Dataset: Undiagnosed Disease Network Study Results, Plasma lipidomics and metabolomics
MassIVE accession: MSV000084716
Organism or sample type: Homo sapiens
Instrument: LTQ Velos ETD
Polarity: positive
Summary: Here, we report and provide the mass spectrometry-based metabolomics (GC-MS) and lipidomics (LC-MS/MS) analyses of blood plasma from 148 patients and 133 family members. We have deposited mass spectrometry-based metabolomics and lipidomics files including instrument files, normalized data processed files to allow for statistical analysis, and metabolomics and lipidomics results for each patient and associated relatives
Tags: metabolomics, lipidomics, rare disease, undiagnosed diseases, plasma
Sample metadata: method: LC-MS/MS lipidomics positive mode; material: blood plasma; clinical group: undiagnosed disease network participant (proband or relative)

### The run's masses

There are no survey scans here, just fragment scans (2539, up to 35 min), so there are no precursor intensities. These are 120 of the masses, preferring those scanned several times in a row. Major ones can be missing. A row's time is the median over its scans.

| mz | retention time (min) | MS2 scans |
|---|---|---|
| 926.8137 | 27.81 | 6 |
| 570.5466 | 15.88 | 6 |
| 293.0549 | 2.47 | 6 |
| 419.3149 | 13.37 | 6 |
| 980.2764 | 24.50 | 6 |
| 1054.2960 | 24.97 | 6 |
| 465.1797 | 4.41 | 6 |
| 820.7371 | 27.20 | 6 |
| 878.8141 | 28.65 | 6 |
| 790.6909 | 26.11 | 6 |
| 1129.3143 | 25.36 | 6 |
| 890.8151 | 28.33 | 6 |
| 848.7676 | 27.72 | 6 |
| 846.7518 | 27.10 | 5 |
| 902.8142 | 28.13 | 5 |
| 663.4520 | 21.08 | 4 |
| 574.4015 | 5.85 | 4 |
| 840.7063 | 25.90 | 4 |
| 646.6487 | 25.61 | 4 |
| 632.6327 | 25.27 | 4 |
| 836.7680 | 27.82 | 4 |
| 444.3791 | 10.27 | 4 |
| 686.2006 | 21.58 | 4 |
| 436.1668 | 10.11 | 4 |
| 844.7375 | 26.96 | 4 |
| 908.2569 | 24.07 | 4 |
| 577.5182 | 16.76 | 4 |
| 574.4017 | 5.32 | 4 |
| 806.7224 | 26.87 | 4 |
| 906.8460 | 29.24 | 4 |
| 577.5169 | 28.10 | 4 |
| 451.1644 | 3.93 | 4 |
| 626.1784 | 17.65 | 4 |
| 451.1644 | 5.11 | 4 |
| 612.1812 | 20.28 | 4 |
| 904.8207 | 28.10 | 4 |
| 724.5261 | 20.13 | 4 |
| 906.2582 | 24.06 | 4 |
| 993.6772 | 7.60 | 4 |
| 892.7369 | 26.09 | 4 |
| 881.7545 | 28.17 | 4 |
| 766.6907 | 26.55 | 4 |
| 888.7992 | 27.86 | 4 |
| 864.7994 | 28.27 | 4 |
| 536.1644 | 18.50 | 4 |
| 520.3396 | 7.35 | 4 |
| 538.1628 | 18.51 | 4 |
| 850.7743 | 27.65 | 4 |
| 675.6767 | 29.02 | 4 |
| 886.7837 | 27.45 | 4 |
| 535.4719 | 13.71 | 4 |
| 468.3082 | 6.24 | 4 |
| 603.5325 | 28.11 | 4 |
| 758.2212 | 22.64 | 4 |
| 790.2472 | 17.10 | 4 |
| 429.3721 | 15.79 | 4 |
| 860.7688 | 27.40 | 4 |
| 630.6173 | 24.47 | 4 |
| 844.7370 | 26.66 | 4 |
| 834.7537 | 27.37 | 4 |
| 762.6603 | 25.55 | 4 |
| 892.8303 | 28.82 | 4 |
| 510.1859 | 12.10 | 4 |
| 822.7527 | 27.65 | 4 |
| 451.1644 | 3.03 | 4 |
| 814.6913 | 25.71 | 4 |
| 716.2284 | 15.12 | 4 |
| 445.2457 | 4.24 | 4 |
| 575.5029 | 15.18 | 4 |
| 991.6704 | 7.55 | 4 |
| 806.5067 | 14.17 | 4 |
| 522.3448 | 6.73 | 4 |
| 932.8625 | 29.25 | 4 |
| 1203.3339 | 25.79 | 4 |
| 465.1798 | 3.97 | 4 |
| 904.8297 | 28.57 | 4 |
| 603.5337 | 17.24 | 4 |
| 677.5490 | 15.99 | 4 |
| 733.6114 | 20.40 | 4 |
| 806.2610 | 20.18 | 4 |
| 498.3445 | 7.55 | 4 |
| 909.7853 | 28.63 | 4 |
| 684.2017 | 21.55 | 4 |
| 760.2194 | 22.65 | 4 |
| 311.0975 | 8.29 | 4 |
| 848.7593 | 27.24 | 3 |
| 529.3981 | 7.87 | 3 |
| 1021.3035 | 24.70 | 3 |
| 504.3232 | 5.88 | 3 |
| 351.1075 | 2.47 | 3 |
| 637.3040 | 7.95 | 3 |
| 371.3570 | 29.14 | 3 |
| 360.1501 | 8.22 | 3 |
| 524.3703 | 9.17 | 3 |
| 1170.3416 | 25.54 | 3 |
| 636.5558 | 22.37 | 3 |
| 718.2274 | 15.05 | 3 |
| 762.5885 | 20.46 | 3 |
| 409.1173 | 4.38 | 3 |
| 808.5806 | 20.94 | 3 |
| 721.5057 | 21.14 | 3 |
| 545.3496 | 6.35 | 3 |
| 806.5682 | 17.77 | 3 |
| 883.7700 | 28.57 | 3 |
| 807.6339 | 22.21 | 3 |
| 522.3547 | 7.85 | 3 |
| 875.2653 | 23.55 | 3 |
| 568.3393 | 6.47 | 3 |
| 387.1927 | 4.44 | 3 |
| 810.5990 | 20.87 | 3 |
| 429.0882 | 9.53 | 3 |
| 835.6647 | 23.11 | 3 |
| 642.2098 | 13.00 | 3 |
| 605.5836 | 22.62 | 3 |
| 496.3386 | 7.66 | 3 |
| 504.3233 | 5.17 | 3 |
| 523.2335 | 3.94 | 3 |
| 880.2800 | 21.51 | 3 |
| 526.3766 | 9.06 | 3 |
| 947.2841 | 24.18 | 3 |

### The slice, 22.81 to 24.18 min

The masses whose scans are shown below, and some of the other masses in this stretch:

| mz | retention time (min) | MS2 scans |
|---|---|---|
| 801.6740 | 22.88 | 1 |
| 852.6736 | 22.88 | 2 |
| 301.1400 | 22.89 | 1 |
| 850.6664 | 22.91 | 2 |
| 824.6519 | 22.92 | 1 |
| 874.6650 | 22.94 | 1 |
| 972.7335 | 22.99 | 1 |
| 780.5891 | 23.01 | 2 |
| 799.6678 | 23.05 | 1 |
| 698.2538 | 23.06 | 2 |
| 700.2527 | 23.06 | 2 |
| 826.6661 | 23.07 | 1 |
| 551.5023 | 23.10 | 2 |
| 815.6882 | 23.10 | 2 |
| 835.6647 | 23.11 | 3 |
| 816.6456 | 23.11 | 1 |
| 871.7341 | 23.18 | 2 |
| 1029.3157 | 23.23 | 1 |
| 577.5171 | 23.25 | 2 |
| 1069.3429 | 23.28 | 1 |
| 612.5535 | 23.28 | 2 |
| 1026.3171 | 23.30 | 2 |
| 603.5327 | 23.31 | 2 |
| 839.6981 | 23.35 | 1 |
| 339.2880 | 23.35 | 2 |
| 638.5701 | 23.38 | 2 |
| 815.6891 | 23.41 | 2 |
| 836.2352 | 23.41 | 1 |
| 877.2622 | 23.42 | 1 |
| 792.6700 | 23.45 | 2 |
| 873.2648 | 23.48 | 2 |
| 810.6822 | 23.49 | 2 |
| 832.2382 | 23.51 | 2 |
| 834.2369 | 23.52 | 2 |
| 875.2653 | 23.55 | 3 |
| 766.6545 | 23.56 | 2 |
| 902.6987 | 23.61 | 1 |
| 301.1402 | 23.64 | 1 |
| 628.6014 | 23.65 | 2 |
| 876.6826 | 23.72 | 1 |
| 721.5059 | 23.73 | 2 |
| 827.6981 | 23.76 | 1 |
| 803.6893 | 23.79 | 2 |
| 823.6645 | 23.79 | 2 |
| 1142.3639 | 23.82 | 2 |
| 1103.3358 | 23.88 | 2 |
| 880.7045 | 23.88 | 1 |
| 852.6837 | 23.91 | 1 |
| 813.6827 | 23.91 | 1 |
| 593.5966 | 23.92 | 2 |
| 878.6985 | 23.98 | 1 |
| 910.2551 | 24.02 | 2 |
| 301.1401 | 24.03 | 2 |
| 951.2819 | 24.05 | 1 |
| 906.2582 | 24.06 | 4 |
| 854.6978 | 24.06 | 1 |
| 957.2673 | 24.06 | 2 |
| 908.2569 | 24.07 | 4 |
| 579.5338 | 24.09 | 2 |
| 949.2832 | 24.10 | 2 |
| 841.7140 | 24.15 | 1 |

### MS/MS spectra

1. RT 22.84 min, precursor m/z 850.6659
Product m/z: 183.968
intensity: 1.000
Ion formula probably C50H93NO7P+. This scan alone may not settle the call. Some main peaks are unassigned, so the spectrum may be mixed.

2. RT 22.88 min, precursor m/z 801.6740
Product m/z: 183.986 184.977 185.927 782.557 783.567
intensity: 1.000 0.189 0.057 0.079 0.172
Ion formula probably C46H92N2O6P+. The selected precursor is its M+2 isotope peak.

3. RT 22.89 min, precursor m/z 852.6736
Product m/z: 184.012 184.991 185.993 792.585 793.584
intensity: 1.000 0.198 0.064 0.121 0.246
Ion formula probably C50H93NO7P+. The selected precursor is its M+2 isotope peak. (p = 0.69)

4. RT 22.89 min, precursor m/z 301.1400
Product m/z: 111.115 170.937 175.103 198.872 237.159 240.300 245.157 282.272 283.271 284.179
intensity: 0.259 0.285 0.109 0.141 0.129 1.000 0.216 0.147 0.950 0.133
Ion formula probably C16H22NaO4+. This scan alone may not settle the call.

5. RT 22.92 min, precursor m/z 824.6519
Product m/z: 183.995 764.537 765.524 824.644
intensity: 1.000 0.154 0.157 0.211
Likely the lipid PC O-40:4 (C48H90NO7P, [M+H]+). This scan alone may not settle the call. (p = 0.76)

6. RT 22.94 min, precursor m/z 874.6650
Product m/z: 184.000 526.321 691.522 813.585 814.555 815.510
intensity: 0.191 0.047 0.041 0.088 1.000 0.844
Ion formula probably C52H93NO7P+. This scan alone may not settle the call. Some main peaks are unassigned, so the spectrum may be mixed.

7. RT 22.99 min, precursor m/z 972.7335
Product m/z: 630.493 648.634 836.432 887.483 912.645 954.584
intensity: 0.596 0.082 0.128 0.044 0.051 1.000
Ion formula C54H102NO13+; adduct and structure open. This scan alone may not settle the call. Some main peaks are unassigned, so the spectrum may be mixed.

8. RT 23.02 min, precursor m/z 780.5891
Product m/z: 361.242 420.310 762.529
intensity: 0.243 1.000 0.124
Ion formula probably C45H83NO7P+. (p = 0.78).
Annotated peaks: 420.310: C25H42NO4+

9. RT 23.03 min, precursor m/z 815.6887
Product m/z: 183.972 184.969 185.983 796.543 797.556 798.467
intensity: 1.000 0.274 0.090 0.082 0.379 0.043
Ion formula probably C47H94N2O6P+. The selected precursor is its M+2 isotope peak.

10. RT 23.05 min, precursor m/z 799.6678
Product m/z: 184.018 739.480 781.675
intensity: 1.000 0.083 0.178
Ion formula probably C46H92N2O6P+.

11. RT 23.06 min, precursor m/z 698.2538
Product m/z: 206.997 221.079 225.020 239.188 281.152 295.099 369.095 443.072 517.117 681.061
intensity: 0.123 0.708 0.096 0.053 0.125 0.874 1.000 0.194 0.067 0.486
Reads as siloxane background ion. This scan alone may not settle the call. (p = 0.93)

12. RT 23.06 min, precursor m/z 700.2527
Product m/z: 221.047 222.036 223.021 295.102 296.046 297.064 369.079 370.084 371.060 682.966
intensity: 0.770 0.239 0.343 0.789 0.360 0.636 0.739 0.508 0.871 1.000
Reads as siloxane background ion. This scan alone may not settle the call. (p = 0.93)

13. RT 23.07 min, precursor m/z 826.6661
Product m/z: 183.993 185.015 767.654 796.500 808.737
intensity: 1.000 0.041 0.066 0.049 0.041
Ion formula probably C48H93NO7P+. This scan alone may not settle the call. (p = 0.70).
Annotated peaks: 183.993: C7H5O4P+•

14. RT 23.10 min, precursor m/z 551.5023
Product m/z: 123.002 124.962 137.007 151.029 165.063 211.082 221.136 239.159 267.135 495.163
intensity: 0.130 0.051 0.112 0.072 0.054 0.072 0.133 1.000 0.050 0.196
Ion formula C35H67O4+; adduct and structure open. This scan alone may not settle the call. Some main peaks are unassigned, so the spectrum may be mixed.

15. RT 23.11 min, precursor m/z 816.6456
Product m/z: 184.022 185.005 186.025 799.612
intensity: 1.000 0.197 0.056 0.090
Ion formula probably C46H91NO8P+. This scan alone may not settle the call.

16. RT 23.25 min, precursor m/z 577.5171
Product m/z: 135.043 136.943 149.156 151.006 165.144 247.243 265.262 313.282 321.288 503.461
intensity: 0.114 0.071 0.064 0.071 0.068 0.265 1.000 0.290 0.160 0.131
Ion formula C37H69O4+; adduct and structure open. This scan alone may not settle the call. Some main peaks are unassigned, so the spectrum may be mixed.

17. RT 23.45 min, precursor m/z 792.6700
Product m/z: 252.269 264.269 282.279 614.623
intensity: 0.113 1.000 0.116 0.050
Likely the lipid HexCer 42:2;O2 (C48H91NO8, [M+H-H2O]+). (p = 0.82).
Annotated peaks: 614.623: C42H80NO+; 282.279: C18H36NO+; 264.269: C18H34N+; 252.269: C17H34N+

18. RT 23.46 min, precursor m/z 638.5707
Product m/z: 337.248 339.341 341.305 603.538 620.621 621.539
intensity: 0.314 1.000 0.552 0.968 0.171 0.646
Ion formula C39H76NO5+; adduct and structure open.

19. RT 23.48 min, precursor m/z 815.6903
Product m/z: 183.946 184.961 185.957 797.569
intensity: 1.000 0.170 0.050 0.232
Ion formula probably C47H94N2O6P+. The selected precursor is its M+2 isotope peak.

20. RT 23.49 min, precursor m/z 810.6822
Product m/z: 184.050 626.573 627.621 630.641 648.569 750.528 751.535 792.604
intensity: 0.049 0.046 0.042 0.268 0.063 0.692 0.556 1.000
Ion formula C48H92NO8+; adduct and structure open. This scan alone may not settle the call. Some main peaks are unassigned, so the spectrum may be mixed.

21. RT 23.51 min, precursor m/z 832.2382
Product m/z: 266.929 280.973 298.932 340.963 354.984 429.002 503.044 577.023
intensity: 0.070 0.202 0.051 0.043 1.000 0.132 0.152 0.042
Reads as siloxane background ion. This scan alone may not settle the call. (p = 0.93)

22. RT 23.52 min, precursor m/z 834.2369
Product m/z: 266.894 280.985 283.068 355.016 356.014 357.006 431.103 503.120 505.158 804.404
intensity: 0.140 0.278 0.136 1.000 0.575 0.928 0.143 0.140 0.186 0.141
Reads as siloxane background ion. This scan alone may not settle the call. (p = 0.93)

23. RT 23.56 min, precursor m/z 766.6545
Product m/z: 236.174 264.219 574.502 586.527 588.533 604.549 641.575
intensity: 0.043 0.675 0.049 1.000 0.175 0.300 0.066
Ion formula C46H88NO7+; adduct and structure open. This scan alone may not settle the call.

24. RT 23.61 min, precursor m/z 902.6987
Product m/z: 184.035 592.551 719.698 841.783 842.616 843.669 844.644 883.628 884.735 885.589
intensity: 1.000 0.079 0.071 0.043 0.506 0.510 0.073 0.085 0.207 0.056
Ion formula probably C54H97NO7P+. This scan alone may not settle the call.

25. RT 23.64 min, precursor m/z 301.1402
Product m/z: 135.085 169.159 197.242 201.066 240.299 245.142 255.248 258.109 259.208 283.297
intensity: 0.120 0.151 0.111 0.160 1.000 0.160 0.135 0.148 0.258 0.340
Ion formula C16H22NaO4+; adduct and structure open. Another ion of the same compound would help confirm this.

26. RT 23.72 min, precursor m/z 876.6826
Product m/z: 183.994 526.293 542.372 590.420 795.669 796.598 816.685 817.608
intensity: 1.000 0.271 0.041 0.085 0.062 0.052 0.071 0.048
Ion formula probably C52H95NO7P+. This scan alone may not settle the call.

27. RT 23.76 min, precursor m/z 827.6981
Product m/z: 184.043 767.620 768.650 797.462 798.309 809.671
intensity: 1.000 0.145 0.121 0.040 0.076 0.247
Tentatively the lipid SM 43:2;O2 (C48H95N2O6P, [M+H]+). This scan alone may not settle the call. (p = 0.68).
Annotated peaks: 767.620: C45H86NO6P+•

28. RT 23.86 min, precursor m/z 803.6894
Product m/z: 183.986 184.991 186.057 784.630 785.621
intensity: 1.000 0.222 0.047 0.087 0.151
Ion formula probably C46H94N2O6P+. The selected precursor is its M+2 isotope peak.

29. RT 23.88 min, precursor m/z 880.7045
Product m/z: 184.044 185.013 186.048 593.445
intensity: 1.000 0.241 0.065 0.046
Ion formula probably C52H97NO7P+. The selected precursor is its M+2 isotope peak. (p = 0.60)

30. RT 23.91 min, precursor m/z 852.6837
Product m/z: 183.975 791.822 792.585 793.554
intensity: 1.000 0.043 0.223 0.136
Ion formula probably C50H95NO7P+. This scan alone may not settle the call.

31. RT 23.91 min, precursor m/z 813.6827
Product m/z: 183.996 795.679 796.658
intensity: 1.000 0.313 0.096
Ion formula probably C47H94N2O6P+. This scan alone may not settle the call.

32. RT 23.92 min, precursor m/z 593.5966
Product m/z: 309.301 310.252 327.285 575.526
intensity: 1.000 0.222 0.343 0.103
Ion formula probably C38H77N2O2+. This scan alone may not settle the call.

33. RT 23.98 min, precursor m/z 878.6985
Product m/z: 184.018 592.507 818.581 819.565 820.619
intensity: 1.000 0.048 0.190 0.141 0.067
Ion formula probably C52H97NO7P+. This scan alone may not settle the call. Some main peaks are unassigned, so the spectrum may be mixed.

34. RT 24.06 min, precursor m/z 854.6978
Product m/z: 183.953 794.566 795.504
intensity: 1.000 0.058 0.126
Ion formula probably C50H97NO7P+. This scan alone may not settle the call. Some main peaks are unassigned, so the spectrum may be mixed.

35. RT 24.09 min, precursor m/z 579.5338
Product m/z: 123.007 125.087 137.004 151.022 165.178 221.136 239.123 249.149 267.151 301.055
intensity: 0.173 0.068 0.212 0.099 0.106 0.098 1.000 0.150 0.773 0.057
Ion formula C37H71O4+; adduct and structure open. This scan alone may not settle the call. Some main peaks are unassigned, so the spectrum may be mixed.

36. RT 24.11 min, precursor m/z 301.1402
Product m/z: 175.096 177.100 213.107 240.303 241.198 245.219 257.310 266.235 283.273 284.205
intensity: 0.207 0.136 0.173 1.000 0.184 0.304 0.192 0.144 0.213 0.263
Ion formula C16H22NaO4+; adduct and structure open. Another ion of the same compound would help confirm this.

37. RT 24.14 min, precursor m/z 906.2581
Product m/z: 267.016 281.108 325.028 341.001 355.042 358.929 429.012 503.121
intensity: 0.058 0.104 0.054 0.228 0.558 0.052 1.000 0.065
Reads as siloxane background ion. This scan alone may not settle the call. (p = 0.93)

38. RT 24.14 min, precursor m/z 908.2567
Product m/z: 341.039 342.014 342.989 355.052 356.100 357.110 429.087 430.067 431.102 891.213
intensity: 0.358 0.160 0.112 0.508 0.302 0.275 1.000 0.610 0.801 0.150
Reads as siloxane background ion. This scan alone may not settle the call. (p = 0.93)

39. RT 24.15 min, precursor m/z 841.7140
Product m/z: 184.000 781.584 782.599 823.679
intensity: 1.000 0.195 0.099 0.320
Likely the lipid SM 44:2;O2 (C49H97N2O6P, [M+H]+). This scan alone may not settle the call. (p = 0.84).
Annotated peaks: 823.679: C49H94NO6P+•; 184.000: C3H7NO6P+

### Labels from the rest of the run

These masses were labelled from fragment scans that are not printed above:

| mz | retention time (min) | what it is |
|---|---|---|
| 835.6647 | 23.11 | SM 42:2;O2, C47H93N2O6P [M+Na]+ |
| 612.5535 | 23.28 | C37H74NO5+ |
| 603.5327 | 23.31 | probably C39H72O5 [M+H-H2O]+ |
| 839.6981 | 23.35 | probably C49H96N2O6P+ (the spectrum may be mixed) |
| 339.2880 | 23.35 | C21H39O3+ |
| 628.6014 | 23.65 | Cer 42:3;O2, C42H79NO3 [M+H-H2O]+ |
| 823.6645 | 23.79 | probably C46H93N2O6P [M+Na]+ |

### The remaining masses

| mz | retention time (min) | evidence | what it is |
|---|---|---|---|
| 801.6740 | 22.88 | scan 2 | perhaps an isotope peak of C46H92N2O6P+ |
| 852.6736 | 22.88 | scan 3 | perhaps an isotope peak of C50H93NO7P+ |
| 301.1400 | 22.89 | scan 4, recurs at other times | tentatively C16H22NaO4+ (perhaps background, or a peak's tail) |
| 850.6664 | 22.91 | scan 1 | tentatively C50H93NO7P+ (the spectrum may be mixed) |
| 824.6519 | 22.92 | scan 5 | likely PC O-40:4, C48H90NO7P [M+H]+ |
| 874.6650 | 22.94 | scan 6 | tentatively C52H93NO7P+ (the spectrum may be mixed) |
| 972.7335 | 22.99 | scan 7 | probably C54H102NO13+ (the spectrum may be mixed) |
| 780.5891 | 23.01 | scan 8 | tentatively C45H83NO7P+ |
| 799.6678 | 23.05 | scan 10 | tentatively C46H92N2O6P+ |
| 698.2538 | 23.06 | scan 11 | probably a siloxane background ion |
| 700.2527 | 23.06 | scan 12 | probably a siloxane background ion |
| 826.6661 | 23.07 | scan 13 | tentatively C48H93NO7P+ |
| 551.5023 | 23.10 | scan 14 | probably C35H67O4+ (the spectrum may be mixed) |
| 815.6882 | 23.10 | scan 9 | perhaps an isotope peak of C47H94N2O6P+ |
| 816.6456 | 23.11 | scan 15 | tentatively C46H91NO8P+ |
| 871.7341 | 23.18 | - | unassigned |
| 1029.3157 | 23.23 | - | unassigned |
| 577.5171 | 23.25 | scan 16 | probably C37H69O4+ (the spectrum may be mixed) |
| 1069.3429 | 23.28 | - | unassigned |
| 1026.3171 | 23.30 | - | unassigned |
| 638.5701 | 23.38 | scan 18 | probably C39H76NO5+ |
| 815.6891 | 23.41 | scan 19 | perhaps an isotope peak of C47H94N2O6P+ |
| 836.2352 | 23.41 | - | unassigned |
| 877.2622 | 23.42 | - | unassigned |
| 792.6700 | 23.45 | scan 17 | likely HexCer 42:2;O2, C48H91NO8 [M+H-H2O]+ |
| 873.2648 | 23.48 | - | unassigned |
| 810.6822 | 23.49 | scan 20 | probably C48H92NO8+ (the spectrum may be mixed) |
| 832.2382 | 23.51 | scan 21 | probably a siloxane background ion |
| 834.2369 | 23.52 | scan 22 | probably a siloxane background ion |
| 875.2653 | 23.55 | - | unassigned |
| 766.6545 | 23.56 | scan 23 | probably C46H88NO7+ |
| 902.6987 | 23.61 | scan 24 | tentatively C54H97NO7P+ |
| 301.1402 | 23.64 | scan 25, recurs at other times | probably C16H22NaO4+ (perhaps background, or a peak's tail) |
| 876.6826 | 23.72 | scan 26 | tentatively C52H95NO7P+ |
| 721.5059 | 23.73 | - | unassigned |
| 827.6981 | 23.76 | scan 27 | tentatively SM 43:2;O2, C48H95N2O6P [M+H]+ |
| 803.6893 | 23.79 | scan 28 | perhaps an isotope peak of C46H94N2O6P+ |
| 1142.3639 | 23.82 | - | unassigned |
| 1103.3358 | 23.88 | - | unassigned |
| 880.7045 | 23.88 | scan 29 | perhaps an isotope peak of C52H97NO7P+ |
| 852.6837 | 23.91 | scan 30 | tentatively C50H95NO7P+ |
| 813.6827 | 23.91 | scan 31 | tentatively C47H94N2O6P+ |
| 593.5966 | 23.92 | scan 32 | tentatively C38H77N2O2+ |
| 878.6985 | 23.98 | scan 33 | tentatively C52H97NO7P+ (the spectrum may be mixed) |
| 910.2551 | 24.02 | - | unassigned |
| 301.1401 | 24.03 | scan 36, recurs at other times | probably C16H22NaO4+ (perhaps background, or a peak's tail) |
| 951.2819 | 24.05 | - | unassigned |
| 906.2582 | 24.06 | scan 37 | probably a siloxane background ion |
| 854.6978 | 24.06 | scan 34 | tentatively C50H97NO7P+ (the spectrum may be mixed) |
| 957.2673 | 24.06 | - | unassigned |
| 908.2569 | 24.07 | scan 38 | probably a siloxane background ion |
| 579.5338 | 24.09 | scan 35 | probably C37H71O4+ (the spectrum may be mixed) |
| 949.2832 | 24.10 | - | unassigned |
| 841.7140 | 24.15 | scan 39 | likely SM 44:2;O2, C49H97N2O6P [M+H]+ |